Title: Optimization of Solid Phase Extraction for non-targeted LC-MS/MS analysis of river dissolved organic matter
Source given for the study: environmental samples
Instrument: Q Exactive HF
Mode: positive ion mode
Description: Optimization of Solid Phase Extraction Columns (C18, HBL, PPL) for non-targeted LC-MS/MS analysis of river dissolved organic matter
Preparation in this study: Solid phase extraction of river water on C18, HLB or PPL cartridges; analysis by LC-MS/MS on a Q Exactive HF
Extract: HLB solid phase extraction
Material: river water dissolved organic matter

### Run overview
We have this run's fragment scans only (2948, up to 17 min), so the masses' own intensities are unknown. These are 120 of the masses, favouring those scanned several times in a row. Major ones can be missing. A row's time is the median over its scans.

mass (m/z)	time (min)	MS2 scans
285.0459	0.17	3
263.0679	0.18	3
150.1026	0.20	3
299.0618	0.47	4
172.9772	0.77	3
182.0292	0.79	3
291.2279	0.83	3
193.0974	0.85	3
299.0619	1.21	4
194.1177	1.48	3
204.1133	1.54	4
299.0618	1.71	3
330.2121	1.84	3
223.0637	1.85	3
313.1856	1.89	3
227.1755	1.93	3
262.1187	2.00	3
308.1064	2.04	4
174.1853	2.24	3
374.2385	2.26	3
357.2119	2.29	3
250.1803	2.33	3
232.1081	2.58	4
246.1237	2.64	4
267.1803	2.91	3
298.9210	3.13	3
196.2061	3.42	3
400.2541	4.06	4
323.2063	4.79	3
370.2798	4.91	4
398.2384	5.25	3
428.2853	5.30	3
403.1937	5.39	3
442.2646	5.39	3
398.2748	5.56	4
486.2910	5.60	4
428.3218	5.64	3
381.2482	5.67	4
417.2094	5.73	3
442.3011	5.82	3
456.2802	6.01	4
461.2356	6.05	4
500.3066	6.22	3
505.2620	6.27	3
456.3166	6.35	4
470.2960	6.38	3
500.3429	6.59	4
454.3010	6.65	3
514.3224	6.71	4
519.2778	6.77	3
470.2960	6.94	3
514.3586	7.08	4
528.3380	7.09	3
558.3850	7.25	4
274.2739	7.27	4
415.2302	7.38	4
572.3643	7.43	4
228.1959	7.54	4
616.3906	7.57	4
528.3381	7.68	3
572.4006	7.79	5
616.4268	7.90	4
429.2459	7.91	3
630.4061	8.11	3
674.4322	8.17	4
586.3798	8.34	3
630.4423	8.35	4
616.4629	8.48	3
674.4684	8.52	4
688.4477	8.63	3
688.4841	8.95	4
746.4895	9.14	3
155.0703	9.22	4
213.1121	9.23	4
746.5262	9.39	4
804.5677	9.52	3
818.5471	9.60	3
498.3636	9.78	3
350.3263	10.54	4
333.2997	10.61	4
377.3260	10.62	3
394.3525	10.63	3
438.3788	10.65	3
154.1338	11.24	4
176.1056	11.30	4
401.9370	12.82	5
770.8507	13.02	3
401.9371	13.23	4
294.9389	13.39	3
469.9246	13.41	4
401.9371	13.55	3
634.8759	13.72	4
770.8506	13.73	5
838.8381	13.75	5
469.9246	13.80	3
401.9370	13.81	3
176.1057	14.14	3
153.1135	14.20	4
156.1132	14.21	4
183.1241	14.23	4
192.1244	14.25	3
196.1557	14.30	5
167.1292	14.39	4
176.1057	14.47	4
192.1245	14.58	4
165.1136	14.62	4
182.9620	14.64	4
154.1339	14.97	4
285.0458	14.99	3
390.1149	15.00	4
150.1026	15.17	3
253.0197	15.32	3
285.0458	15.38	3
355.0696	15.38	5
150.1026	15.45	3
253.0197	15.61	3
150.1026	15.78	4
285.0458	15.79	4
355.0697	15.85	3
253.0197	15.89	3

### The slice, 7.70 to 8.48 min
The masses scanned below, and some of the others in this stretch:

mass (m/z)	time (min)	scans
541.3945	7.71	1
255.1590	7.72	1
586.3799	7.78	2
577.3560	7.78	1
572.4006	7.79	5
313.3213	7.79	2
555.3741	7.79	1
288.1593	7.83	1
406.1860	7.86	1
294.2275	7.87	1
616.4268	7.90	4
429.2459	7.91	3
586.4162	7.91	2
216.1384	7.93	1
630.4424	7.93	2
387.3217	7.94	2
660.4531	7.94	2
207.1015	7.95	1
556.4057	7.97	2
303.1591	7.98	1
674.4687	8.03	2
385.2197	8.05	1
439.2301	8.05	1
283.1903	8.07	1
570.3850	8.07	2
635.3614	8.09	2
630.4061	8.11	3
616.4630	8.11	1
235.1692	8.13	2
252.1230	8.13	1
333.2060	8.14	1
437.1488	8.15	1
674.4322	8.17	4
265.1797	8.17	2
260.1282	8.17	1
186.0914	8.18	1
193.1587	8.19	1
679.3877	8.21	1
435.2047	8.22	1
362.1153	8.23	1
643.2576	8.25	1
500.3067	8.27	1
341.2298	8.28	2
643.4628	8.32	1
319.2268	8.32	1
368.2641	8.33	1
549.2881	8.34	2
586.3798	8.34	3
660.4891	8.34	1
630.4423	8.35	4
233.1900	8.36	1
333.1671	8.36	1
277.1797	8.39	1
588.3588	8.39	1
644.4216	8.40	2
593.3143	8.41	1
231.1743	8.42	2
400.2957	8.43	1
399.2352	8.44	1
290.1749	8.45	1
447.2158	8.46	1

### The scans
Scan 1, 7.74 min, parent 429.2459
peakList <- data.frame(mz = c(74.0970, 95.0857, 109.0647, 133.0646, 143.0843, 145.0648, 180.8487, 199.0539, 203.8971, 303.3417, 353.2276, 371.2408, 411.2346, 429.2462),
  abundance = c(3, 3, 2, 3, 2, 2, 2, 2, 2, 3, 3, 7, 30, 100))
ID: By mass alone: 133.0646 C9H9O+, 109.0647 C7H9O+, 95.0857 C7H11+, 74.0970 C4H12N+. No confident formula. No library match.

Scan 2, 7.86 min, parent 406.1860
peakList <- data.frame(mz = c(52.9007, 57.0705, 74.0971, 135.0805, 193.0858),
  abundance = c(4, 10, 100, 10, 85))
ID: Ion formula C21H28NO7+; adduct and structure open. (p = 1.00).
Fragment ions:
  57.0705 C4H9+
  135.0805 C9H11O+
  193.0858 C11H13O3+

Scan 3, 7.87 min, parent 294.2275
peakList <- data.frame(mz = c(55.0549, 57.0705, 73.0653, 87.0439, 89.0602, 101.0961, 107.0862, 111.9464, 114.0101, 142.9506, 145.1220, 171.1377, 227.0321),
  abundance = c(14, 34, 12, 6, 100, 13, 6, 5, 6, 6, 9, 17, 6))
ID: Ion formula C14H32NO5+; adduct and structure open. (p = 0.99).
Candidates, with the chance of each:
  1-[2-[2-[2-(2-ethenoxyethoxy)ethoxy]ethoxy]ethoxy]butane, C=COCCOCCOCCOCCOCCCC as [M+NH4]+, p=0.48
  2-[2-[2-[2-(2-butoxyethoxy)ethoxy]ethoxy]ethoxy]ethanamine, CCCCOCCOCCOCCOCCOCCN as [M+H]+, p=0.06
  something else, p=0.46
Fragment ions:
  55.0549 C4H7+
  57.0705 C4H9+
  73.0653 C4H9O+
  87.0439 C4H7O2+
  89.0602 C4H9O2+
  101.0961 C6H13O+
  107.0862 C8H11+
  145.1220 C8H17O2+

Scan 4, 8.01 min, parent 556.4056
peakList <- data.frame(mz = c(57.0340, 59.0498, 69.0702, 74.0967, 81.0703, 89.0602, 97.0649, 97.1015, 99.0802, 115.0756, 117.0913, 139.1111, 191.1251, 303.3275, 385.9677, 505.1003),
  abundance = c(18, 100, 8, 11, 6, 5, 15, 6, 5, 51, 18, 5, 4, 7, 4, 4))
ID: Ion C27H58NO10+, likely [M+NH4]+ of C27H54O10; structure open. (p = 0.92).
Candidates for C27H54O10 [M+NH4]+, with the chance of each:
  CC(O)COC(C)COC(C)COC(C)COC(C)COC(C)COC(C)COC(C)COCC1CO1 (in silico), p=0.11
  CC(CO)OCC(C)OCC(C)OCC(C)OCC(C)OCC(C)OCC(C)OCC(C)OCC1CO1 (in silico), p=0.03
  something else, p=0.86
Fragment ions:
  57.0340 C3H5O+
  59.0498 C3H7O+
  69.0702 C5H9+
  81.0703 C6H9+
  89.0602 C4H9O2+
  97.0649 C6H9O+
  97.1015 C7H13+
  99.0802 C6H11O+
  115.0756 C6H11O2+
  117.0913 C6H13O2+
  139.1111 C9H15O+

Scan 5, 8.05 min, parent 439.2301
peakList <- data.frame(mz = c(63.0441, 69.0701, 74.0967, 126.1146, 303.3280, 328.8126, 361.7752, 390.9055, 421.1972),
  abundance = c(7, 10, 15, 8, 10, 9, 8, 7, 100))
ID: By mass alone: 74.0967 C4H12N+, 69.0701 C5H9+, 63.0441 C2H7O2+. No confident formula. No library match.

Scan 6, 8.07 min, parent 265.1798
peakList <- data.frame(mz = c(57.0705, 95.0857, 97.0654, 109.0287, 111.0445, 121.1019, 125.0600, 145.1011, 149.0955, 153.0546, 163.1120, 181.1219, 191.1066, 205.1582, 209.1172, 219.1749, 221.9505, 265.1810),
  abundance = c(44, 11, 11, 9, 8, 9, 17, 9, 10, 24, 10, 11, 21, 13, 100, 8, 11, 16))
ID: Ion formula C16H25O3+; adduct and structure open. (p = 0.98).
Fragment ions:
  57.0705 C4H9+
  95.0857 C7H11+
  97.0654 C6H9O+
  109.0287 C6H5O2+
  111.0445 C6H7O2+
  121.1019 C9H13+
  125.0600 C7H9O2+
  145.1011 C11H13+
  149.0955 C10H13O+
  153.0546 C8H9O3+
  163.1120 C11H15O+
  181.1219 C11H17O2+ loss of C5H8O
  191.1066 C12H15O2+ loss of C4H10O
  205.1582 C14H21O+ loss of C2H4O2
  209.1172 C12H17O3+ loss of C4H8
  219.1749 C15H23O+ loss of CH2O2
  265.1810 C16H25O3+ (precursor)

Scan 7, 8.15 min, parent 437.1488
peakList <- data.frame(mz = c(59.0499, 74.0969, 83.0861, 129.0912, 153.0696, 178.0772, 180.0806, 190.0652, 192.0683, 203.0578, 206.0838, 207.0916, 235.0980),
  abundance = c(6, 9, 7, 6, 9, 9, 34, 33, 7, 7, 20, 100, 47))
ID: Neutral formula C22H21ClN6O2 ([M+H]+); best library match Losartan carboxylic acid, SMILES CCCCc1nc(Cl)c(C(=O)O)n1Cc1ccc(-c2ccccc2-c2nn[nH]n2)cc1.
Fragment ions:
  153.0696 C12H9+
  180.0806 C13H10N+
  190.0652 C14H8N+
  203.0578 C8H12ClN2O2+ (piece *n1c(CCCC)nc(Cl)c1C(=O)O)
  206.0838 C14H10N2+•
  207.0916 C14H11N2+
  235.0980 C14H11N4+ (piece *Cc1ccc(-c2ccccc2-c2nn[nH]n2)cc1)

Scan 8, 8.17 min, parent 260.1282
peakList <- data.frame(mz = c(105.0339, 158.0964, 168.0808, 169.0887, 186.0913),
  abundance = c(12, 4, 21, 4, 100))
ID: Ion C15H18NO3+, likely [M+H]+ of C15H17NO3; structure open. (p = 0.75).
Fragment ions:
  105.0339 C7H5O+
  158.0964 C11H12N+
  168.0808 C12H10N+ loss of C3H8O3
  186.0913 C12H12NO+ loss of C3H6O2

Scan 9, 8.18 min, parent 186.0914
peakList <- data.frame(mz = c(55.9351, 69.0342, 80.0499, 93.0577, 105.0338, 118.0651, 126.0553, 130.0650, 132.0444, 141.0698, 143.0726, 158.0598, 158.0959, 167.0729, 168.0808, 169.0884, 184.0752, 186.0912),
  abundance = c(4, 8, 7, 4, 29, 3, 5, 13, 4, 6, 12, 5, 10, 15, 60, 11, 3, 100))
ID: Ion formula C12H12NO+; adduct and structure open. (p = 0.99).
Fragment ions:
  69.0342 C4H5O+
  80.0499 C5H6N+
  105.0338 C7H5O+ loss of C5H7N
  118.0651 C8H8N+ loss of C4H4O
  130.0650 C9H8N+ loss of C3H4O
  132.0444 C8H6NO+ loss of C4H6
  141.0698 C11H9+ loss of CH3NO
  143.0726 C10H9N+•
  158.0598 C10H8NO+ loss of C2H4
  158.0959 C11H12N+ loss of CO
  167.0729 C12H9N+•
  168.0808 C12H10N+ loss of H2O
  169.0884 C12H11N+•
  186.0912 C12H12NO+ (precursor)

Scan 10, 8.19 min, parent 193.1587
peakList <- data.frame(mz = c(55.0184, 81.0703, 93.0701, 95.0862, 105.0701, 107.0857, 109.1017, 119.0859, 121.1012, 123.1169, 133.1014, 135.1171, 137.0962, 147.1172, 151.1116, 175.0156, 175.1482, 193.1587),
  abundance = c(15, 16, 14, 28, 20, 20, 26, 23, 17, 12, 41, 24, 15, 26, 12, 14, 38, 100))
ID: Ion formula C13H21O+; adduct and structure open. (p = 1.00).
Fragment ions:
  55.0184 C3H3O+
  81.0703 C6H9+
  93.0701 C7H9+
  95.0862 C7H11+ loss of C6H10O
  105.0701 C8H9+ loss of C5H12O
  107.0857 C8H11+ loss of C5H10O
  109.1017 C8H13+ loss of C5H8O
  119.0859 C9H11+ loss of C4H10O
  121.1012 C9H13+ loss of C4H8O
  123.1169 C9H15+ loss of C4H6O
  133.1014 C10H13+ loss of C3H8O
  135.1171 C10H15+ loss of C3H6O
  137.0962 C9H13O+ loss of C4H8
  147.1172 C11H15+ loss of C2H6O
  151.1116 C10H15O+ loss of C3H6
  175.1482 C13H19+ loss of H2O
  193.1587 C13H21O+ (precursor)

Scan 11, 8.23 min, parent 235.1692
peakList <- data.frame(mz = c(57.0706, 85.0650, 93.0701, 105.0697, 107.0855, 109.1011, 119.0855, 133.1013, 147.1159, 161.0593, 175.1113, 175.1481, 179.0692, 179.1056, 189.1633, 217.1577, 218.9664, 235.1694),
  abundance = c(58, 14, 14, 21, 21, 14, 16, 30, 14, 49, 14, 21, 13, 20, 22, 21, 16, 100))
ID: Ion formula C15H23O2+; adduct and structure open. (p = 1.00).
Fragment ions:
  57.0706 C4H9+
  85.0650 C5H9O+
  93.0701 C7H9+
  105.0697 C8H9+
  107.0855 C8H11+
  109.1011 C8H13+
  119.0855 C9H11+
  133.1013 C10H13+
  175.1113 C12H15O+ loss of C3H8O
  175.1481 C13H19+ loss of C2H4O2
  189.1633 C14H21+ loss of CH2O2
  235.1694 C15H23O2+ (precursor)

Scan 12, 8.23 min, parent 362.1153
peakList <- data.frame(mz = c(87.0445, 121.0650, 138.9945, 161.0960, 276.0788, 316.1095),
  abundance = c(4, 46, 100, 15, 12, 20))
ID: Level 2: bezafibrate | C19H20ClNO4 | [M+H]+ | CC(C)(Oc1ccc(CCNC(=O)c2ccc(Cl)cc2)cc1)C(=O)O.
Fragment ions:
  87.0445 C4H7O2+ (piece *C(C)(C)C(=O)O)
  121.0650 C8H9O+
  138.9945 C7H4ClO+ (piece *C(=O)c1ccc(Cl)cc1)
  161.0960 C11H13O+
  276.0788 C15H15ClNO2+ (piece *Oc1ccc(CCNC(=O)c2ccc(Cl)cc2)cc1)
  316.1095 C18H19ClNO2+ loss of CH2O2

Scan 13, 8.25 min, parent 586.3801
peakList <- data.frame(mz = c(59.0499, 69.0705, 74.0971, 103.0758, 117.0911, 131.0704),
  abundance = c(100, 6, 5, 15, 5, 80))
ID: Ion C27H56NO12+, likely [M+NH4]+ of C27H52O12; structure open. (p = 0.95).
Fragment ions:
  59.0499 C3H7O+
  69.0705 C5H9+
  103.0758 C5H11O2+
  117.0911 C6H13O2+
  131.0704 C6H11O3+

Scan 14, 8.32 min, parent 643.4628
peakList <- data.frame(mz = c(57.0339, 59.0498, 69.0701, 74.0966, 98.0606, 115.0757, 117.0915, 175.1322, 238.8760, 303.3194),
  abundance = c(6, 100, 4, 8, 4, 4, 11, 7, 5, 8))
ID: By mass alone: 117.0915 C6H13O2+, 74.0966 C4H12N+, 57.0339 C3H5O+. No confident formula. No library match.

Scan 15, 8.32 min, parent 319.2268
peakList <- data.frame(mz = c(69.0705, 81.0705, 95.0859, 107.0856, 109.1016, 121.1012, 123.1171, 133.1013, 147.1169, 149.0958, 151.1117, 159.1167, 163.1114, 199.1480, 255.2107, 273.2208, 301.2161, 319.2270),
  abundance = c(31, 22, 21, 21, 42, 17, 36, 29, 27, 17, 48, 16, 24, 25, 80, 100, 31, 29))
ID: Ion C20H31O3+, likely [M+H]+ of C20H30O3; structure open. (p = 0.81).
Candidates, with the chance of each:
  Isosteviol, CC12CCC3C(CCC4C(C)(C(=O)O)CCCC34C)(CC1=O)C2 as [M+H]+, p=0.12
  Steviol, C=C1CC23CCC4C(C)(C(=O)O)CCCC4(C)C2CCC1(O)C3 as [M+H]+, p=0.09
  C=C1CCC2C(C)(C(=O)O)CCCC2(C)C1CCC(=CCO)CO as [M+H-H2O]+, p=0.07
  CC(C)C1=CC2(O)CCC3C(C)(C)CCCC34C(=O)OC24CC1 as [M+H]+, p=0.05
  something else, p=0.67
Fragment ions:
  69.0705 C5H9+
  81.0705 C6H9+
  95.0859 C7H11+
  107.0856 C8H11+
  109.1016 C8H13+
  121.1012 C9H13+
  123.1171 C9H15+
  133.1013 C10H13+
  147.1169 C11H15+
  149.0958 C10H13O+
  151.1117 C10H15O+
  159.1167 C12H15+
  163.1114 C11H15O+
  199.1480 C15H19+
  255.2107 C19H27+ loss of CH2O2 + H2O
  273.2208 C19H29O+ loss of CH2O2
  301.2161 C20H29O2+ loss of H2O
  319.2270 C20H31O3+ (precursor)

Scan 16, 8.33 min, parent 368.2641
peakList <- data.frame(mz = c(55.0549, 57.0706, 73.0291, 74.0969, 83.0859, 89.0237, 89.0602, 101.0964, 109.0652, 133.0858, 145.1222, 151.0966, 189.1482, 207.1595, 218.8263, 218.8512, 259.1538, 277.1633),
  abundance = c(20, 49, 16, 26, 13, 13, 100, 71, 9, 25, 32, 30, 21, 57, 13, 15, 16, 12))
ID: Ion formula C17H38NO7+; adduct and structure open. (p = 0.97).
Fragment ions:
  55.0549 C4H7+
  57.0706 C4H9+
  73.0291 C3H5O2+
  83.0859 C6H11+
  89.0237 C3H5O3+
  89.0602 C4H9O2+
  101.0964 C6H13O+
  109.0652 C7H9O+
  133.0858 C6H13O3+
  145.1222 C8H17O2+
  151.0966 C6H15O4+
  189.1482 C10H21O3+
  207.1595 C10H23O4+

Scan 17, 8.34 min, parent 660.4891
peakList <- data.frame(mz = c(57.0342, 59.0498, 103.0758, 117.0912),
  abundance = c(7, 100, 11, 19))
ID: Best ion formula, uncertain: C32H70NO12+. (p = 0.66).
Candidates for C32H66O12 [M+NH4]+, with the chance of each:
  CC(O)COC(C)COC(C)COC(C)COC(C)COC(C)COC(C)COC(C)COC(C)COC(C)COCCO (in silico), p=0.10
  CCOCC(O)COC(C)COC(C)COC(C)COC(C)COC(C)COC(C)COC(C)COC(C)COC(C)CO, p=0.08
  CC(CO)OCC(C)OCC(C)OCC(C)OCC(C)OCC(C)OCC(C)OCC(C)OCC(C)OCC(C)OCCO (in silico), p=0.04
  something else, p=0.78
Fragment ions:
  57.0342 C3H5O+
  59.0498 C3H7O+
  103.0758 C5H11O2+
  117.0912 C6H13O2+

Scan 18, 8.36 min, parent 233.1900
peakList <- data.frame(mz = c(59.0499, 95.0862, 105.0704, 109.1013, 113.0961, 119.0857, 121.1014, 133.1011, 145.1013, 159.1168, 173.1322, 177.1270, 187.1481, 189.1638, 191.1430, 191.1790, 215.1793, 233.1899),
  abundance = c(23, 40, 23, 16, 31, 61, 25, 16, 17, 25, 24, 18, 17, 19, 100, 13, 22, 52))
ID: Ion formula C16H25O+; adduct and structure open. (p = 1.00).
Fragment ions:
  59.0499 C3H7O+
  95.0862 C7H11+
  105.0704 C8H9+
  109.1013 C8H13+
  113.0961 C7H13O+
  119.0857 C9H11+
  121.1014 C9H13+
  133.1011 C10H13+
  145.1013 C11H13+ loss of C5H12O
  159.1168 C12H15+ loss of C4H10O
  173.1322 C13H17+ loss of C3H8O
  177.1270 C12H17O+ loss of C4H8
  187.1481 C14H19+ loss of C2H6O
  189.1638 C14H21+ loss of C2H4O
  191.1430 C13H19O+ loss of C3H6
  191.1790 C14H23+ loss of C2H2O
  215.1793 C16H23+ loss of H2O
  233.1899 C16H25O+ (precursor)

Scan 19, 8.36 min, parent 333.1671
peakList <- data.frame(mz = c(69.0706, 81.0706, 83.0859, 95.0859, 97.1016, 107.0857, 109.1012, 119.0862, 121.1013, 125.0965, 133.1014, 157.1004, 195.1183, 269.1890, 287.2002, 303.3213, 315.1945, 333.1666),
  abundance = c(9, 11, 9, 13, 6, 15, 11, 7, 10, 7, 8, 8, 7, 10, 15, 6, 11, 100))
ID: Best ion formula, uncertain: C17H26NaO5+. (p = 0.57).
Fragment ions:
  69.0706 C5H9+
  81.0706 C6H9+
  83.0859 C6H11+
  95.0859 C7H11+
  97.1016 C7H13+
  107.0857 C8H11+
  109.1012 C8H13+
  119.0862 C9H11+
  121.1013 C9H13+
  125.0965 C8H13O+
  133.1014 C10H13+
  333.1666 C17H26NaO5+ (precursor)

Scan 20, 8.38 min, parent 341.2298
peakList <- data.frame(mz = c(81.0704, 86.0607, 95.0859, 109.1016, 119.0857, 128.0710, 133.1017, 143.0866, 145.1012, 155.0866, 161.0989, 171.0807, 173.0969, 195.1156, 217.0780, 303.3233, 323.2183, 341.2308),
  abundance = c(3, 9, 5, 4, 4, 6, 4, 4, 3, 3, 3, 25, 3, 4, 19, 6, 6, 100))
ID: By mass alone: 145.1012 C11H13+, 133.1017 C10H13+, 128.0710 C6H10NO2+, 119.0857 C9H11+, 109.1016 C8H13+, 95.0859 C7H11+, 86.0607 C4H8NO+, 81.0704 C6H9+. No confident formula. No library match.

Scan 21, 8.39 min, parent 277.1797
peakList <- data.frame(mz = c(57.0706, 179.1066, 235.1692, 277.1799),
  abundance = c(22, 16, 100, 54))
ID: [M+H]+ of C17H24O3; a weak lead is (2,6-ditert-butyl-4-formylphenyl) acetate, CC(=O)Oc1c(C(C)(C)C)cc(C=O)cc1C(C)(C)C or something close to it. (p = 0.51).
Candidates for C17H24O3 [M+H]+, with the chance of each:
  (2,6-ditert-butyl-4-formylphenyl) acetate, CC(=O)Oc1c(C(C)(C)C)cc(C=O)cc1C(C)(C)C, p=0.21
  (2,4-ditert-butyl-6-formylphenyl) acetate, CC(=O)Oc1c(C=O)cc(C(C)(C)C)cc1C(C)(C)C, p=0.05
  (3,6-ditert-butyl-2-formylphenyl) acetate, CC(=O)Oc1c(C(C)(C)C)ccc(C(C)(C)C)c1C=O, p=0.03
  CC(=O)OC=C1C=C(C(C)(C)C)C(=O)C(C(C)(C)C)=C1, p=0.03
  something else, p=0.68
Fragment ions:
  57.0706 C4H9+
  179.1066 C11H15O2+ loss of C6H10O
  235.1692 C15H23O2+ loss of C2H2O
  277.1799 C17H25O3+ (precursor)

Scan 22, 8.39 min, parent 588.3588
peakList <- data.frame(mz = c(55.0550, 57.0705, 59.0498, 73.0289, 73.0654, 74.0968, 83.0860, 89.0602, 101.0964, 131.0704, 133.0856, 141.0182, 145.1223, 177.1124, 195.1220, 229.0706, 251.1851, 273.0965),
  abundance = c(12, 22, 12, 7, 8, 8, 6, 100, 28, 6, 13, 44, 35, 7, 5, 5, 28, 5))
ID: Best ion formula, uncertain: C26H54NO13+. (p = 0.51).
Fragment ions:
  55.0550 C4H7+
  57.0705 C4H9+
  59.0498 C3H7O+
  73.0289 C3H5O2+
  73.0654 C4H9O+
  74.0968 C4H12N+
  83.0860 C6H11+
  89.0602 C4H9O2+
  101.0964 C6H13O+
  131.0704 C6H11O3+
  133.0856 C6H13O3+
  141.0182 C6H5O4+
  145.1223 C8H17O2+
  177.1124 C8H17O4+
  229.0706 C10H13O6+
  251.1851 C12H27O5+
  273.0965 C12H17O7+

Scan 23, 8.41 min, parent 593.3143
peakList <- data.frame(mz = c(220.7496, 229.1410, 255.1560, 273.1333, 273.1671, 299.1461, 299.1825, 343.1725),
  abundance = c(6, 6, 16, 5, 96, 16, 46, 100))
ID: No confident formula. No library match.

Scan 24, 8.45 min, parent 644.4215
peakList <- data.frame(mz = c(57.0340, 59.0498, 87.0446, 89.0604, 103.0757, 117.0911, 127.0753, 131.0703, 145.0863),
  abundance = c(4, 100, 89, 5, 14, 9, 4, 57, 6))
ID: Ion C30H62NO13+, likely [M+NH4]+ of C30H58O13; structure open. (p = 0.86).
Fragment ions:
  57.0340 C3H5O+
  59.0498 C3H7O+
  87.0446 C4H7O2+
  89.0604 C4H9O2+
  103.0757 C5H11O2+
  117.0911 C6H13O2+
  127.0753 C7H11O2+
  131.0703 C6H11O3+
  145.0863 C7H13O3+

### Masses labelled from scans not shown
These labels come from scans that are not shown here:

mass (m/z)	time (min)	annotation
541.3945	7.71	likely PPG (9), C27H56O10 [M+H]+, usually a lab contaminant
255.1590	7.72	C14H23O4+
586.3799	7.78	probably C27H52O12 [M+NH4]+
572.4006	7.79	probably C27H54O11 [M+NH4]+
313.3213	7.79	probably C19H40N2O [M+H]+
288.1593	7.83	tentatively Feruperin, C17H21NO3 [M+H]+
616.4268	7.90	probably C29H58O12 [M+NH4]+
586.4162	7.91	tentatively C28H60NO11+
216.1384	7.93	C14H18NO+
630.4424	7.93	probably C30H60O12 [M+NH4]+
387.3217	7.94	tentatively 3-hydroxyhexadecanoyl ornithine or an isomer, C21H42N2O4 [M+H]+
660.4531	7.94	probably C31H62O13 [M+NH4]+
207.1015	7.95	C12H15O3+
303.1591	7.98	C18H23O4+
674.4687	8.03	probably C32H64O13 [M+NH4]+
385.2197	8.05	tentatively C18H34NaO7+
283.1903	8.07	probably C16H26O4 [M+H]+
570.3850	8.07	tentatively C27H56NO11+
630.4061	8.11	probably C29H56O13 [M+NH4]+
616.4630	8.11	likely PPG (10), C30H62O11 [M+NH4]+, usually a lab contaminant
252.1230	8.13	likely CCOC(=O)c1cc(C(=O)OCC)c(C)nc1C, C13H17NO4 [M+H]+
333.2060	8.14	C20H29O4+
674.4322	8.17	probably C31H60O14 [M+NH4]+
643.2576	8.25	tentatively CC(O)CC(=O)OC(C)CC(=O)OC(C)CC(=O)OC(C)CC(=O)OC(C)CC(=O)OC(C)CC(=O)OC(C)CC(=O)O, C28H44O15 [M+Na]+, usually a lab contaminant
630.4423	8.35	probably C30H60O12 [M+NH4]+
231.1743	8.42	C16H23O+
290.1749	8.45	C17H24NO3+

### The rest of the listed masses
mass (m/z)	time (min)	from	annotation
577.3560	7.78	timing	probably [M+Na]+ of the molecule that gives 572.4006 (C27H54O11)
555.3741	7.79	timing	probably [M+H]+ of the molecule that gives 572.4006 (C27H54O11)
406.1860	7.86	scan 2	C21H28NO7+
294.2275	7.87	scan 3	C14H32NO5+
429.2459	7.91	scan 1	no label
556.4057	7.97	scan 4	probably C27H54O10 [M+NH4]+
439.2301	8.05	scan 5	no label
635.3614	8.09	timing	probably [M+Na]+ of the molecule that gives 630.4061 (C29H56O13)
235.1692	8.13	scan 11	C15H23O2+
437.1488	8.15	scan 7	putatively Losartan carboxylic acid, C22H21ClN6O2 [M+H]+
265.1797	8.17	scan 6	C16H25O3+
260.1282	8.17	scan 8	probably C15H17NO3 [M+H]+
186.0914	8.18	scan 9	C12H12NO+
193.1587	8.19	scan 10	C13H21O+
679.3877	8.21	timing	probably [M+Na]+ of the molecule that gives 674.4322 (C31H60O14)
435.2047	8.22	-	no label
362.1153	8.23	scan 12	putatively bezafibrate, C19H20ClNO4 [M+H]+
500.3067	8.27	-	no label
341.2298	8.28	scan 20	no label
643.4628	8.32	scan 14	no label
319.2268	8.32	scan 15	probably C20H30O3 [M+H]+
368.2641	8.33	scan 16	C17H38NO7+, in a PEG-type series, so probably a contaminant
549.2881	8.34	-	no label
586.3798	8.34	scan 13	probably C27H52O12 [M+NH4]+
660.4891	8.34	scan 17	tentatively C32H70NO12+
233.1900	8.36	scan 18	C16H25O+
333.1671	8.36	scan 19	tentatively C17H26NaO5+
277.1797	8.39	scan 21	tentatively (2,6-ditert-butyl-4-formylphenyl) acetate or an isomer, C17H24O3 [M+H]+, usually a lab contaminant
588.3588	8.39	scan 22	tentatively C26H54NO13+
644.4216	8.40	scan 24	probably C30H58O13 [M+NH4]+
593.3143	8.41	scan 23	no label
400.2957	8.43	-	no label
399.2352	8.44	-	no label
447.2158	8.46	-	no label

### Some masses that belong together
- At 7.79 min, 3 masses probably come from one molecule, C27H54O11: 572.4006 [M+NH4]+, 555.3741 [M+H]+ and 577.3560 [M+Na]+.
- At 8.11 min, 2 masses probably come from one molecule, C29H56O13: 630.4061 [M+NH4]+ and 635.3614 [M+Na]+.
- At 8.17 min, 2 masses probably come from one molecule, C31H60O14: 674.4322 [M+NH4]+ and 679.3877 [M+Na]+.